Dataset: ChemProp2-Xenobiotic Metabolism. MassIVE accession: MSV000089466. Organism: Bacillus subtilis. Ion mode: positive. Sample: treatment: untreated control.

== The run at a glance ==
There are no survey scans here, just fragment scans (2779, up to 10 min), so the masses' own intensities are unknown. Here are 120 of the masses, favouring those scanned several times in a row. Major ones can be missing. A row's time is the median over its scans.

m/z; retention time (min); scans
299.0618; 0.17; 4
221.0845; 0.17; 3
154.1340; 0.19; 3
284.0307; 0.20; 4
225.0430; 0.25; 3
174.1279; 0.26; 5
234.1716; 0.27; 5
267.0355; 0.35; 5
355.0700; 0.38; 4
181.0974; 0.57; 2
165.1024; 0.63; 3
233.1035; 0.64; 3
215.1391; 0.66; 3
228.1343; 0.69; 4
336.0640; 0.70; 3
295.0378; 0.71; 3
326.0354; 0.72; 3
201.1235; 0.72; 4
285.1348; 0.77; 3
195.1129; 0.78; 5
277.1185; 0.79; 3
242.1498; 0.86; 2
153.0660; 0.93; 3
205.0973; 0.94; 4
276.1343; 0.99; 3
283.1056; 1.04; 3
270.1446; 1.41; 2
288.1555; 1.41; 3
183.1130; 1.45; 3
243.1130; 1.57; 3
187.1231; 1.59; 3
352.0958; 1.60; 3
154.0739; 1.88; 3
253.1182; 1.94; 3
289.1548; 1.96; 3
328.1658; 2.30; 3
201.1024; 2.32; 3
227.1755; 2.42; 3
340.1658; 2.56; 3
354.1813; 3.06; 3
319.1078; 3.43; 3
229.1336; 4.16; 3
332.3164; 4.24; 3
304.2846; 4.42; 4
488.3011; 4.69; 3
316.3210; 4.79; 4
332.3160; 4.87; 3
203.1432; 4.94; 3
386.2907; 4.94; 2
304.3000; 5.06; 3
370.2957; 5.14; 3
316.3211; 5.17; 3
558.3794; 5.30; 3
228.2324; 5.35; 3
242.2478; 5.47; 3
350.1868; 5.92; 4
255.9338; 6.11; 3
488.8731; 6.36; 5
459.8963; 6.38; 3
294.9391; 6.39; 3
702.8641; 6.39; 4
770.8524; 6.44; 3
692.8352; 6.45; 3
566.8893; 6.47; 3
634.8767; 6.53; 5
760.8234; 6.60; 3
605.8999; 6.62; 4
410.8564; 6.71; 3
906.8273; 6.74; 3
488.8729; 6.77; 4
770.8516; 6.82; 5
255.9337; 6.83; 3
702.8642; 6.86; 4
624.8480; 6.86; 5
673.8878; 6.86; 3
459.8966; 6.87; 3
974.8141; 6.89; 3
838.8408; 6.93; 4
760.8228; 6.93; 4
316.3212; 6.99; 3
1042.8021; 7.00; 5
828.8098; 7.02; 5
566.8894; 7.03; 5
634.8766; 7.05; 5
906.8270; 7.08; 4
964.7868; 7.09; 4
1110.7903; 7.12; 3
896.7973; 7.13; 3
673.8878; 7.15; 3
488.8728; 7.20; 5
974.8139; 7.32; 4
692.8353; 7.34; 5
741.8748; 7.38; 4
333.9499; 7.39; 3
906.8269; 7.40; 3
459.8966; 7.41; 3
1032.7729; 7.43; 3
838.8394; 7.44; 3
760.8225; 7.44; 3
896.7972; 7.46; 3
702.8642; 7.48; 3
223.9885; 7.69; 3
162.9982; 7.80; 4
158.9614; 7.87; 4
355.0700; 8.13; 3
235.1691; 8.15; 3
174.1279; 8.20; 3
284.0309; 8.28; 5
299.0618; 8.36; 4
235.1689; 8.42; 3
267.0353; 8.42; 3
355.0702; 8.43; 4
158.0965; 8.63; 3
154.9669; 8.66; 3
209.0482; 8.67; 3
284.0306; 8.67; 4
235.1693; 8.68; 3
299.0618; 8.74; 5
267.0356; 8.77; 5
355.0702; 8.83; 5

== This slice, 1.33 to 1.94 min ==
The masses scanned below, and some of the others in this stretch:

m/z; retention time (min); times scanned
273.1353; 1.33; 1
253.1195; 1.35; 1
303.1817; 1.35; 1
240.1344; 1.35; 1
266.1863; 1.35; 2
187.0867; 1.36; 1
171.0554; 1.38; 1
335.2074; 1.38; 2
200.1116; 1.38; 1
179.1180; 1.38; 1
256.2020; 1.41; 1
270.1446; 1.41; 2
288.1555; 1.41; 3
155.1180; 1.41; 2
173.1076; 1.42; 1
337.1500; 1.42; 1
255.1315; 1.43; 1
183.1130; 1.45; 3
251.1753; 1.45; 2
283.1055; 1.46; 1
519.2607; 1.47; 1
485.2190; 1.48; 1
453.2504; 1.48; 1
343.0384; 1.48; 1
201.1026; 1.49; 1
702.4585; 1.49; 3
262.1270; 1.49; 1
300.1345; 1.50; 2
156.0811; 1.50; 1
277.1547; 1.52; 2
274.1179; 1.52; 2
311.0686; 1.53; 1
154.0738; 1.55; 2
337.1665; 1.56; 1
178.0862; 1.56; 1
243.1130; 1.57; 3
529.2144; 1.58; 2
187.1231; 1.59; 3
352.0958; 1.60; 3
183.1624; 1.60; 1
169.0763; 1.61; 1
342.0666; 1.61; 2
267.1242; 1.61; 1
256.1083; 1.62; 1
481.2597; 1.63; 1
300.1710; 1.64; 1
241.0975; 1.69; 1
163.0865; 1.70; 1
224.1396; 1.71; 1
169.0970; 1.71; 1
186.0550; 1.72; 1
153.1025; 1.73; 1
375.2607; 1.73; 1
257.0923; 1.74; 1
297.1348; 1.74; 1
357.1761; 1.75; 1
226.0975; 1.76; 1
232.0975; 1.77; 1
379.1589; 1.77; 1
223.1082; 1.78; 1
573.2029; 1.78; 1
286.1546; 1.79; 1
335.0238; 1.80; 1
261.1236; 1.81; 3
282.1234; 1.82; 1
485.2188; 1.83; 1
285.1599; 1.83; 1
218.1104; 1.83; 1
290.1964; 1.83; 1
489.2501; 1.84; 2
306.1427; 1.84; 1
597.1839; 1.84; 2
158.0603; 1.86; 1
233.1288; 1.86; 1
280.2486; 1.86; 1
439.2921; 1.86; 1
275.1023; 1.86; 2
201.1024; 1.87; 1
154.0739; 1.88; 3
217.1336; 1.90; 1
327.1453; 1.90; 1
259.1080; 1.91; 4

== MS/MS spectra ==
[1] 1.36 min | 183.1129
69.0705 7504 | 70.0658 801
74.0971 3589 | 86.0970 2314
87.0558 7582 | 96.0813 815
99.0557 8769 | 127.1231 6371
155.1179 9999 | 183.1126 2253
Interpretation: Tentative composition C9H15N2O2+.
Structure candidates for C9H14N2O2 [M+H]+, most likely first:
Cyclo-(dehydroAla-Ile), C=C1NC(=O)C(C(C)CC)NC1=O 0.08
Cyclo(dehydroala-Leu), C=C1NC(=O)C(CC(C)C)NC1=O 0.05
none of these 0.87
Annotated peaks:
m/z 69.0705 C5H9+
m/z 70.0658 C4H8N+
m/z 74.0971 C4H12N+
m/z 86.0970 C5H12N+
m/z 87.0558 C3H7N2O+
m/z 96.0813 C6H10N+
m/z 99.0557 C4H7N2O+
m/z 127.1231 C7H15N2+
m/z 155.1179 C8H15N2O+
m/z 183.1126 C9H15N2O2+ precursor

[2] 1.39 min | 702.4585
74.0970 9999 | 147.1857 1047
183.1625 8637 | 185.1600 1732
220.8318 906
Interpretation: Low-mass fragments fit 74.0970 C4H12N+. Tentative formulas, best first: C40H64NO9+, score 0.42. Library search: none.

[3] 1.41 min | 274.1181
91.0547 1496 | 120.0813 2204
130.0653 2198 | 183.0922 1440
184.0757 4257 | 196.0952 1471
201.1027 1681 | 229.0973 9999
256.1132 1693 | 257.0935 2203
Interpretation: Reads as metal adduct ion.

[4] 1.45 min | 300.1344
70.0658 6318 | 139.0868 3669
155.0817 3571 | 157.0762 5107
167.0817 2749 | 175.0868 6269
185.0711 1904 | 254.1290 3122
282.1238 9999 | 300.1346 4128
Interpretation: [M+H]+ of C16H17N3O3; a weak lead is O=C1C2CC3(O)c4ccccc4NC3N2C(=O)C2CCCN12 or something close to it. Class: Indoles and derivatives.
Annotated peaks:
m/z 70.0658 C4H8N+
m/z 139.0868 C7H11N2O+
m/z 155.0817 C7H11N2O2+
m/z 157.0762 C10H9N2+
m/z 167.0817 C8H11N2O2+
m/z 175.0868 C10H11N2O+
m/z 185.0711 C11H9N2O+
m/z 254.1290 C15H16N3O+
m/z 282.1238 C16H16N3O2+
m/z 300.1346 C16H18N3O3+ precursor

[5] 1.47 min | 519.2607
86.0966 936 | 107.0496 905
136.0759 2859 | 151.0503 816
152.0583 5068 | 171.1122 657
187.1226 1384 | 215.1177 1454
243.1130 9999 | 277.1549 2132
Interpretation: Tentative composition C29H35N4O5+.
Annotated peaks:
m/z 86.0966 C5H12N+
m/z 107.0496 C7H7O+
m/z 136.0759 C8H10NO+
m/z 151.0503 C7H7N2O2+
m/z 152.0583 C7H8N2O2+•
m/z 171.1122 C8H15N2O2+
m/z 187.1226 C12H15N2+
m/z 215.1177 C13H15N2O+
m/z 243.1130 C14H15N2O2+
m/z 277.1549 C15H21N2O3+

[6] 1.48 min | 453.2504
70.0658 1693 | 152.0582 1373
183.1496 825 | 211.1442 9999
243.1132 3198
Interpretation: Tentative composition C25H33N4O4+.
Annotated peaks:
m/z 70.0658 C4H8N+
m/z 152.0582 C7H8N2O2+•
m/z 183.1496 C10H19N2O+
m/z 211.1442 C11H19N2O2+
m/z 243.1132 C14H15N2O2+

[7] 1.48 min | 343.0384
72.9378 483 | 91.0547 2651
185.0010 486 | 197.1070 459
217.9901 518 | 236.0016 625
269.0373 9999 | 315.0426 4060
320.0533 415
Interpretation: Mass differences fit C2H2O3 to 269.0373. Low-mass fragments fit 91.0547 C7H7+. Commonly read as 91.0547 (benzyl or tropylium), though other structures fit. No formula scored well. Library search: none.

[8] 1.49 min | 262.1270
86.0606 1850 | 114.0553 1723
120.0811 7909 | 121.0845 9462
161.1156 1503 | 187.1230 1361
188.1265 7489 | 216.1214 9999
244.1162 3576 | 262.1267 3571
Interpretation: Tentative composition C14H17N2O3+. The selected precursor is its M+1 isotope peak.

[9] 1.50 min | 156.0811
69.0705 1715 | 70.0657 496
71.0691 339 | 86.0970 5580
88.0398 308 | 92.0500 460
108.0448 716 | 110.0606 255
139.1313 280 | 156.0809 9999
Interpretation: No formula scored well. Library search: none.

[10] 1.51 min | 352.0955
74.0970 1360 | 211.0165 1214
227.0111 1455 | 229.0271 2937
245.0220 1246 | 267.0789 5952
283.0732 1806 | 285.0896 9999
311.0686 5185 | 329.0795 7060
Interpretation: Reads as iron adduct ion (FeC14H22N3O4+). A better scan would help confirm this.

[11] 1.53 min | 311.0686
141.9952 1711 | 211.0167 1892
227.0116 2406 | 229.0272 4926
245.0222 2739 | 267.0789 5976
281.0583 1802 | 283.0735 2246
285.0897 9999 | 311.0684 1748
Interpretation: Reads as iron adduct ion (FeC12H19N2O4+).

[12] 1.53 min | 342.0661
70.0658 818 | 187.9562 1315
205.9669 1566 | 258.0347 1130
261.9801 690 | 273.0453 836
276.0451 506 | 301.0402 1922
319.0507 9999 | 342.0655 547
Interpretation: Reads as metal adduct ion.

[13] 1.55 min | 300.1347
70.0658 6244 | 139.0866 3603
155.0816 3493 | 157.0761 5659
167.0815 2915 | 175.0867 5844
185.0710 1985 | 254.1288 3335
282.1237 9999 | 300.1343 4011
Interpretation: [M+H]+ of C16H17N3O3; a weak lead is O=C1C2CC3(O)c4ccccc4NC3N2C(=O)C2CCCN12 or something close to it. Class: Indoles and derivatives.
Annotated peaks:
m/z 70.0658 C4H8N+
m/z 139.0866 C7H11N2O+
m/z 155.0816 C7H11N2O2+
m/z 157.0761 C10H9N2+
m/z 167.0815 C8H11N2O2+
m/z 175.0867 C10H11N2O+
m/z 185.0710 C11H9N2O+
m/z 254.1288 C15H16N3O+
m/z 282.1237 C16H16N3O2+
m/z 300.1343 C16H18N3O3+ precursor

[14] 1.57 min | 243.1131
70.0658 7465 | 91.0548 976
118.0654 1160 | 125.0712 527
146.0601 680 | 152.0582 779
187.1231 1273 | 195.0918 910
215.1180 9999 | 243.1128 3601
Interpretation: C14H15N2O2+; most likely C14H14N2O2 as [M+H]+. No structure assigned. Class: Carboxylic acids and derivatives.
Structure candidates, most likely first:
O=C1NC(=Cc2ccccc2)C(=O)N2CCCC12 as [M+H]+ 0.41
cyclo(-L-Phe-D-6-Hyp), O=C1C(Cc2ccccc2)N=C(O)C2(O)CCCN12 as [M+H-H2O]+ 0.10
O=C1NC(C(O)c2ccccc2)C(=O)N2CCCC12 as [M+H-H2O]+ 0.06
Penicillatide B, O=C1NC(O)(Cc2ccccc2)C(=O)N2CCCC12 as [M+H-H2O]+ 0.04
none of these 0.39
Annotated peaks:
m/z 70.0658 C4H8N+
m/z 91.0548 C7H7+
m/z 118.0654 C8H8N+
m/z 125.0712 C6H9N2O+
m/z 146.0601 C9H8NO+
m/z 187.1231 C12H15N2+
m/z 195.0918 C13H11N2+
m/z 215.1180 C13H15N2O+
m/z 243.1128 C14H15N2O2+ precursor

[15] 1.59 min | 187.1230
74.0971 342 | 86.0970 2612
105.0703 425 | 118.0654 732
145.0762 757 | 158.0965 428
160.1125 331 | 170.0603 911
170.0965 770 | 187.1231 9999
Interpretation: Ion formula C12H15N2+; adduct and structure open.

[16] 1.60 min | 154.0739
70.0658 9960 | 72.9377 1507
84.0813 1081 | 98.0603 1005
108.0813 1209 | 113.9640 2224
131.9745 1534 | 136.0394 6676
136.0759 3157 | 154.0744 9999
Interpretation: Low-mass fragments fit 108.0813 C7H10N+, 98.0603 C5H8NO+, 84.0813 C5H10N+. No formula scored well. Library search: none.

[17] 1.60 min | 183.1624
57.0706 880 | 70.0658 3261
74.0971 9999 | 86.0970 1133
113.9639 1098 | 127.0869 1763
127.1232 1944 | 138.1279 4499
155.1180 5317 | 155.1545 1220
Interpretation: Low-mass fragments fit 155.1545 C9H19N2+, 138.1279 C9H16N+, 127.1232 C7H15N2+, 86.0970 C5H12N+. No formula scored well. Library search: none.

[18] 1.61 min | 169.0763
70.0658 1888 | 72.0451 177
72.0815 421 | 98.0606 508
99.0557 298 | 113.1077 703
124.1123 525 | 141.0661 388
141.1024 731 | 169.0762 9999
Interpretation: Tentative composition C11H9N2+. The call may need more than this one scan.

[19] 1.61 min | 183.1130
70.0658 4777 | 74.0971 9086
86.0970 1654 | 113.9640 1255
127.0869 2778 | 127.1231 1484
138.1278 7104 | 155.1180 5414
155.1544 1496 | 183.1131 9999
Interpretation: Tentative composition C9H15N2O2+. Possibly formed in the source.
Annotated peaks:
m/z 70.0658 C4H8N+
m/z 74.0971 C4H12N+
m/z 86.0970 C5H12N+
m/z 127.0869 C6H11N2O+
m/z 127.1231 C7H15N2+
m/z 155.1180 C8H15N2O+
m/z 183.1131 C9H15N2O2+ precursor

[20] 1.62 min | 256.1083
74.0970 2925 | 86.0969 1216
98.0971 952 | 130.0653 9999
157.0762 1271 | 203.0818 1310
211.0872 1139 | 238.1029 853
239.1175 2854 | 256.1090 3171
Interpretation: Mass differences fit CH3NO to 211.0872. Tentative formulas, best first: C14H14N3O2+, score 0.95. If right, neutral C14H13N3O2, [M+H]+. Assuming C14H14N3O2+: assigned ions: 211.0872 C13H11N2O+, 203.0818 C11H11N2O2+, 157.0762 C10H9N2+, 130.0653 C9H8N+. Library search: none.

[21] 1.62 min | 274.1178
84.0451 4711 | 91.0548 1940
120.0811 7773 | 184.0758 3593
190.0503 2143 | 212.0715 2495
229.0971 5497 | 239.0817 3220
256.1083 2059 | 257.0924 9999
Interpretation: Mass differences fit NH3 to 257.0924, H2O to 256.1083, H2O + NH3 to 239.0817, CH3NO to 229.0971. Low-mass fragments fit 120.0811 C8H10N+, 91.0548 C7H7+. Commonly read as 120.0811 (phenylalanine immonium), 91.0548 (benzyl or tropylium), though other structures fit. No formula scored well. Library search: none.

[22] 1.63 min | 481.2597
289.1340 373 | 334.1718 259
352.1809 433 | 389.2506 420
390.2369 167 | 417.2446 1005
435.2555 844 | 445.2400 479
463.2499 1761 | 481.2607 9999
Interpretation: Mass differences fit H2O to 463.2499, 2 H2O to 445.2400, CH2O2 to 435.2555, CH2O2 + H2O to 417.2446. No formula scored well. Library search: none.

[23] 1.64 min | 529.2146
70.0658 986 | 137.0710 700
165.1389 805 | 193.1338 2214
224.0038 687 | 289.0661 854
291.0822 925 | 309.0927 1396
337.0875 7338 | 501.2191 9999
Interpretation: Low-mass fragments fit 165.1389 C10H17N2+, 137.0710 C7H9N2O+. Tentative formulas, best first: C22H33N4O11+, score 0.18. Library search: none.

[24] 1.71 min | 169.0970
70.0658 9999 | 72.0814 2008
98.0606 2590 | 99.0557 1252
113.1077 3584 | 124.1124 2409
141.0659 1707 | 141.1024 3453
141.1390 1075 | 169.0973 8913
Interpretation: Tentatively Cyclo(-Ala-Pro), CC1N=C(O)C2CCCN2C1=O (C8H12N2O2, [M+H]+).
Structure candidates for C8H12N2O2 [M+H]+, most likely first:
Cyclo(-Ala-Pro), CC1N=C(O)C2CCCN2C1=O 0.64
3-methyl-6-propan-2-ylidenepiperazine-2,5-dione, CC(C)=C1NC(=O)C(C)NC1=O 0.03
none of these 0.33
Annotated peaks:
m/z 70.0658 C4H8N+
m/z 72.0814 C4H10N+
m/z 98.0606 C5H8NO+
m/z 99.0557 C4H7N2O+
m/z 113.1077 C6H13N2+
m/z 141.0659 C6H9N2O2+
m/z 141.1024 C7H13N2O+
m/z 169.0973 C8H13N2O2+ precursor

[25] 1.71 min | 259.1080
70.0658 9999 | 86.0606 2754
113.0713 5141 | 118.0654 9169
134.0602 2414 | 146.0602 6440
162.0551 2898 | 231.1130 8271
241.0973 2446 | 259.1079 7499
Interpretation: C14H15N2O3+; most likely C14H14N2O3 as [M+H]+. No structure assigned.
Structure candidates for C14H14N2O3 [M+H]+, most likely first:
O=C1C(=Cc2ccccc2)NC(=O)C2(O)CCCN12 0.44
none of these 0.56
Annotated peaks:
m/z 70.0658 C4H8N+
m/z 86.0606 C4H8NO+
m/z 113.0713 C5H9N2O+
m/z 118.0654 C8H8N+
m/z 134.0602 C8H8NO+
m/z 146.0602 C9H8NO+
m/z 162.0551 C9H8NO2+
m/z 231.1130 C13H15N2O2+
m/z 241.0973 C14H13N2O2+
m/z 259.1079 C14H15N2O3+ precursor

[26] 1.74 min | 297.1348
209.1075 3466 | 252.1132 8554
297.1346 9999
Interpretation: Tentative composition C16H17N4O2+.
Annotated peaks:
m/z 209.1075 C14H13N2+
m/z 252.1132 C15H14N3O+
m/z 297.1346 C16H17N4O2+ precursor

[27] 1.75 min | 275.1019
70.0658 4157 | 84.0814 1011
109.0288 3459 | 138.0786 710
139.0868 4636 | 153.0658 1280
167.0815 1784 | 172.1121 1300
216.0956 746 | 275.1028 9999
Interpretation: Low-mass fragments fit 172.1121 C12H14N+, 167.0815 C8H11N2O2+, 153.0658 C7H9N2O2+, 139.0868 C7H11N2O+, 109.0288 C6H5O2+, 84.0814 C5H10N+. Commonly read as 84.0814 (lysine or pipecolate immonium), though other structures fit. No formula scored well. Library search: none.

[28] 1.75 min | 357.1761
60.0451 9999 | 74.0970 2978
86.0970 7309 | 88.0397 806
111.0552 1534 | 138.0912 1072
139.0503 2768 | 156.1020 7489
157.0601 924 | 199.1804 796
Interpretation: Low-mass fragments fit 156.1020 C8H14NO2+, 139.0503 C6H7N2O2+, 138.0912 C8H12NO+, 111.0552 C5H7N2O+, 88.0397 C3H6NO2+, 86.0970 C5H12N+, 74.0970 C4H12N+. Commonly read as 86.0970 (leucine or isoleucine immonium), though other structures fit. No formula scored well. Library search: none.

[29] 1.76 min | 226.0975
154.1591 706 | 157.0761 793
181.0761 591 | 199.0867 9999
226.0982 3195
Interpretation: C13H12N3O+; most likely C13H11N3O as [M+H]+. No structure assigned.
Structure candidates for C13H11N3O [M+H]+, most likely first:
1-methyl-9H-pyrido[3,4-b]indole-3-carboxamide, Cc1nc(C(N)=O)cc2c1[nH]c1ccccc12 0.41
none of these 0.59
Annotated peaks:
m/z 157.0761 C10H9N2+
m/z 181.0761 C12H9N2+
m/z 199.0867 C12H11N2O+
m/z 226.0982 C13H12N3O+ precursor

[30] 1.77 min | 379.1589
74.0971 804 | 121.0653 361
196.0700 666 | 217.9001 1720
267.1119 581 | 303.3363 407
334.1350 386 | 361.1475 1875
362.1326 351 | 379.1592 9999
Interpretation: Mass differences fit NH3 to 362.1326. Low-mass fragments fit 121.0653 C8H9O+. No formula scored well. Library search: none.

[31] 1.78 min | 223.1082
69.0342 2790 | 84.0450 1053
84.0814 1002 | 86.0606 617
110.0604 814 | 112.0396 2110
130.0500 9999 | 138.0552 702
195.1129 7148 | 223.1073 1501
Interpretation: Tentative composition C11H15N2O3+.
Annotated peaks:
m/z 69.0342 C4H5O+
m/z 84.0450 C4H6NO+
m/z 84.0814 C5H10N+
m/z 86.0606 C4H8NO+
m/z 110.0604 C6H8NO+
m/z 112.0396 C5H6NO2+
m/z 130.0500 C5H8NO3+
m/z 138.0552 C7H8NO2+
m/z 195.1129 C10H15N2O2+
m/z 223.1073 C11H15N2O3+ precursor

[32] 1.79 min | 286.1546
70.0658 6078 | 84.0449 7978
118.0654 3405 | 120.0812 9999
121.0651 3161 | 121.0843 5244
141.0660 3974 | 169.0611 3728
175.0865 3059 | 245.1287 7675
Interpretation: Tentative composition C16H20N3O2+. A better scan would help confirm this.
Annotated peaks:
m/z 70.0658 C4H8N+
m/z 84.0449 C4H6NO+
m/z 118.0654 C8H8N+
m/z 120.0812 C8H10N+
m/z 121.0651 C8H9O+
m/z 141.0660 C6H9N2O2+
m/z 175.0865 C10H11N2O+
m/z 245.1287 C14H17N2O2+

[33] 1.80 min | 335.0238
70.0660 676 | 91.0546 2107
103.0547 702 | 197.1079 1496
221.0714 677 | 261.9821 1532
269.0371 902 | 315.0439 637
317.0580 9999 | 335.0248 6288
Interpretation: Low-mass fragments fit 103.0547 C8H7+, 91.0546 C7H7+. Commonly read as 91.0546 (benzyl or tropylium), though other structures fit. No formula scored well. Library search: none.

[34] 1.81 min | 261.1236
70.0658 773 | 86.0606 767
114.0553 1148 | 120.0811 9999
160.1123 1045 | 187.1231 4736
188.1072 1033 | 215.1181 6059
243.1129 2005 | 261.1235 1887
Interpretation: [M+H]+ of C14H16N2O3; probably cyclo(-L-Phe-D-6-Hyp), O=C1C(Cc2ccccc2)N=C(O)C2(O)CCCN12 or a near isomer. Class: Carboxylic acids and derivatives.
Annotated peaks:
m/z 70.0658 C4H8N+
m/z 86.0606 C4H8NO+
m/z 114.0553 C5H8NO2+
m/z 120.0811 C8H10N+
m/z 160.1123 C11H14N+
m/z 187.1231 C12H15N2+
m/z 188.1072 C12H14NO+
m/z 215.1181 C13H15N2O+
m/z 243.1129 C14H15N2O2+
m/z 261.1235 C14H17N2O3+ precursor

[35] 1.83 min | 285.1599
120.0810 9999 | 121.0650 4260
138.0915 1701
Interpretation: Tentatively 2-amino-N-[2-(4-hydroxyphenyl)ethyl]-3-phenylpropanamide, NC(Cc1ccccc1)C(=O)NCCc1ccc(O)cc1 (C17H20N2O2, [M+H]+). Class: Carboxylic acids and derivatives.
Structure candidates for C17H20N2O2 [M+H]+, most likely first:
2-amino-N-[2-(4-hydroxyphenyl)ethyl]-3-phenylpropanamide, NC(Cc1ccccc1)C(=O)NCCc1ccc(O)cc1 0.63
none of these 0.37
Annotated peaks:
m/z 120.0810 C8H10N+
m/z 121.0650 C8H9O+
m/z 138.0915 C8H12NO+

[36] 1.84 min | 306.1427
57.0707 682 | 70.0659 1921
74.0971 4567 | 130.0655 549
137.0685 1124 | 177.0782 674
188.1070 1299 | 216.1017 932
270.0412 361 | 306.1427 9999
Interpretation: No formula scored well. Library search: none.

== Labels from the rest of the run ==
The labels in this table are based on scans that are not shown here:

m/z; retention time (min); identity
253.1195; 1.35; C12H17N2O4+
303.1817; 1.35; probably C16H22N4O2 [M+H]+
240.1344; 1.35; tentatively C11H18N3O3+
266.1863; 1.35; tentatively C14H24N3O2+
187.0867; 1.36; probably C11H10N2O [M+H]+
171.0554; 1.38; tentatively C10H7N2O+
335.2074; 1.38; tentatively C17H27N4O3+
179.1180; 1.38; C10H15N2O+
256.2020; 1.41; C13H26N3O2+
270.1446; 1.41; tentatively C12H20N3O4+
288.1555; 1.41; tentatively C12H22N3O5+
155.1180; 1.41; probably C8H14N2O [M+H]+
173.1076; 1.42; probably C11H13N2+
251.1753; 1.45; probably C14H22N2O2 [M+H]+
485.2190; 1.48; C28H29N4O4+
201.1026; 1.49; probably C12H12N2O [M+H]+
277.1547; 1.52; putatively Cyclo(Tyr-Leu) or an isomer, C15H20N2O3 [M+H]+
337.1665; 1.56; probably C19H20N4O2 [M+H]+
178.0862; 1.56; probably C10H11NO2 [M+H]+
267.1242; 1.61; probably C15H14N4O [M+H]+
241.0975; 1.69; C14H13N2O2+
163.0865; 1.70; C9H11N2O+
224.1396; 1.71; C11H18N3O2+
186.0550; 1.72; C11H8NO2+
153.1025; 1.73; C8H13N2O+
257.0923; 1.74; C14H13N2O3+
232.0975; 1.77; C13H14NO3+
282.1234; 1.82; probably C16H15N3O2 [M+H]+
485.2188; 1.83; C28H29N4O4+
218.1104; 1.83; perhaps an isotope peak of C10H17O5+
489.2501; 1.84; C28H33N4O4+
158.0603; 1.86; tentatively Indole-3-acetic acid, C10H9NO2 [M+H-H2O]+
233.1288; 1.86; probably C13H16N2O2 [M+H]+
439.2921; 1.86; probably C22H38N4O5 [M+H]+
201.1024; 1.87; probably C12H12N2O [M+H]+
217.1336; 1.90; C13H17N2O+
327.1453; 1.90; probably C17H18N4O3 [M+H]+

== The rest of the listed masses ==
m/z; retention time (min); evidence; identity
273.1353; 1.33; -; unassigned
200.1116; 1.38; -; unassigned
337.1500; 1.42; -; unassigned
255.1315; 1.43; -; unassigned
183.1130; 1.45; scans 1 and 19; tentatively C9H15N2O2+
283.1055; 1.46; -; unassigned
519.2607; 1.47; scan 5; tentatively C29H35N4O5+
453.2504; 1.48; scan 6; tentatively C25H33N4O4+
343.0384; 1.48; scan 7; unassigned
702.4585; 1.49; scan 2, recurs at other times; unassigned (perhaps background, or a peak's tail)
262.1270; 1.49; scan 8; perhaps an isotope peak of C14H17N2O3+
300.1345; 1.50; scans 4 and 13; tentatively O=C1C2CC3(O)c4ccccc4NC3N2C(=O)C2CCCN12 or an isomer, C16H17N3O3 [M+H]+
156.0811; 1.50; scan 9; unassigned
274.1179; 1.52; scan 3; probably a metal adduct ion
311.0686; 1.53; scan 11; probably an iron adduct ion
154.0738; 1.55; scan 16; unassigned
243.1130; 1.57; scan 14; probably C14H14N2O2 [M+H]+
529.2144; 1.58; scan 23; unassigned
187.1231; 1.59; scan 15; probably C12H15N2+
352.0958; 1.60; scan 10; probably an iron adduct ion
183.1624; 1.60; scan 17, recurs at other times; unassigned (perhaps background, or a peak's tail)
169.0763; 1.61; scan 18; tentatively C11H9N2+
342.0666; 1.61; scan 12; probably a metal adduct ion
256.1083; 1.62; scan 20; unassigned
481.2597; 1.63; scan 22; unassigned
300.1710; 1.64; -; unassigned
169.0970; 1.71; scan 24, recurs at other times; tentatively Cyclo(-Ala-Pro), C8H12N2O2 [M+H]+ (perhaps background, or a peak's tail)
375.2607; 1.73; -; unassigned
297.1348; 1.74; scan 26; tentatively C16H17N4O2+
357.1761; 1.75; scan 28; unassigned
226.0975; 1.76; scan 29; probably C13H11N3O [M+H]+
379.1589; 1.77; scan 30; unassigned
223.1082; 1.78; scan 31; tentatively C11H15N2O3+
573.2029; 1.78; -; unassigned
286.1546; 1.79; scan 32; tentatively C16H20N3O2+
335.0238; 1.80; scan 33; unassigned
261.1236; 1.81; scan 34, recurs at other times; likely cyclo(-L-Phe-D-6-Hyp) or an isomer, C14H16N2O3 [M+H]+ (perhaps background, or a peak's tail)
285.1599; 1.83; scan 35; tentatively 2-amino-N-[2-(4-hydroxyphenyl)ethyl]-3-phenylpropanamide, C17H20N2O2 [M+H]+
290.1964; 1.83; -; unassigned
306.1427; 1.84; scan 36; unassigned
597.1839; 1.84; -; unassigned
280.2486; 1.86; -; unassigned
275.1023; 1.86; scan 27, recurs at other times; unassigned (perhaps background, or a peak's tail)
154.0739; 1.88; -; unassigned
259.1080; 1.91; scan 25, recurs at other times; probably C14H14N2O3 [M+H]+ (perhaps background, or a peak's tail)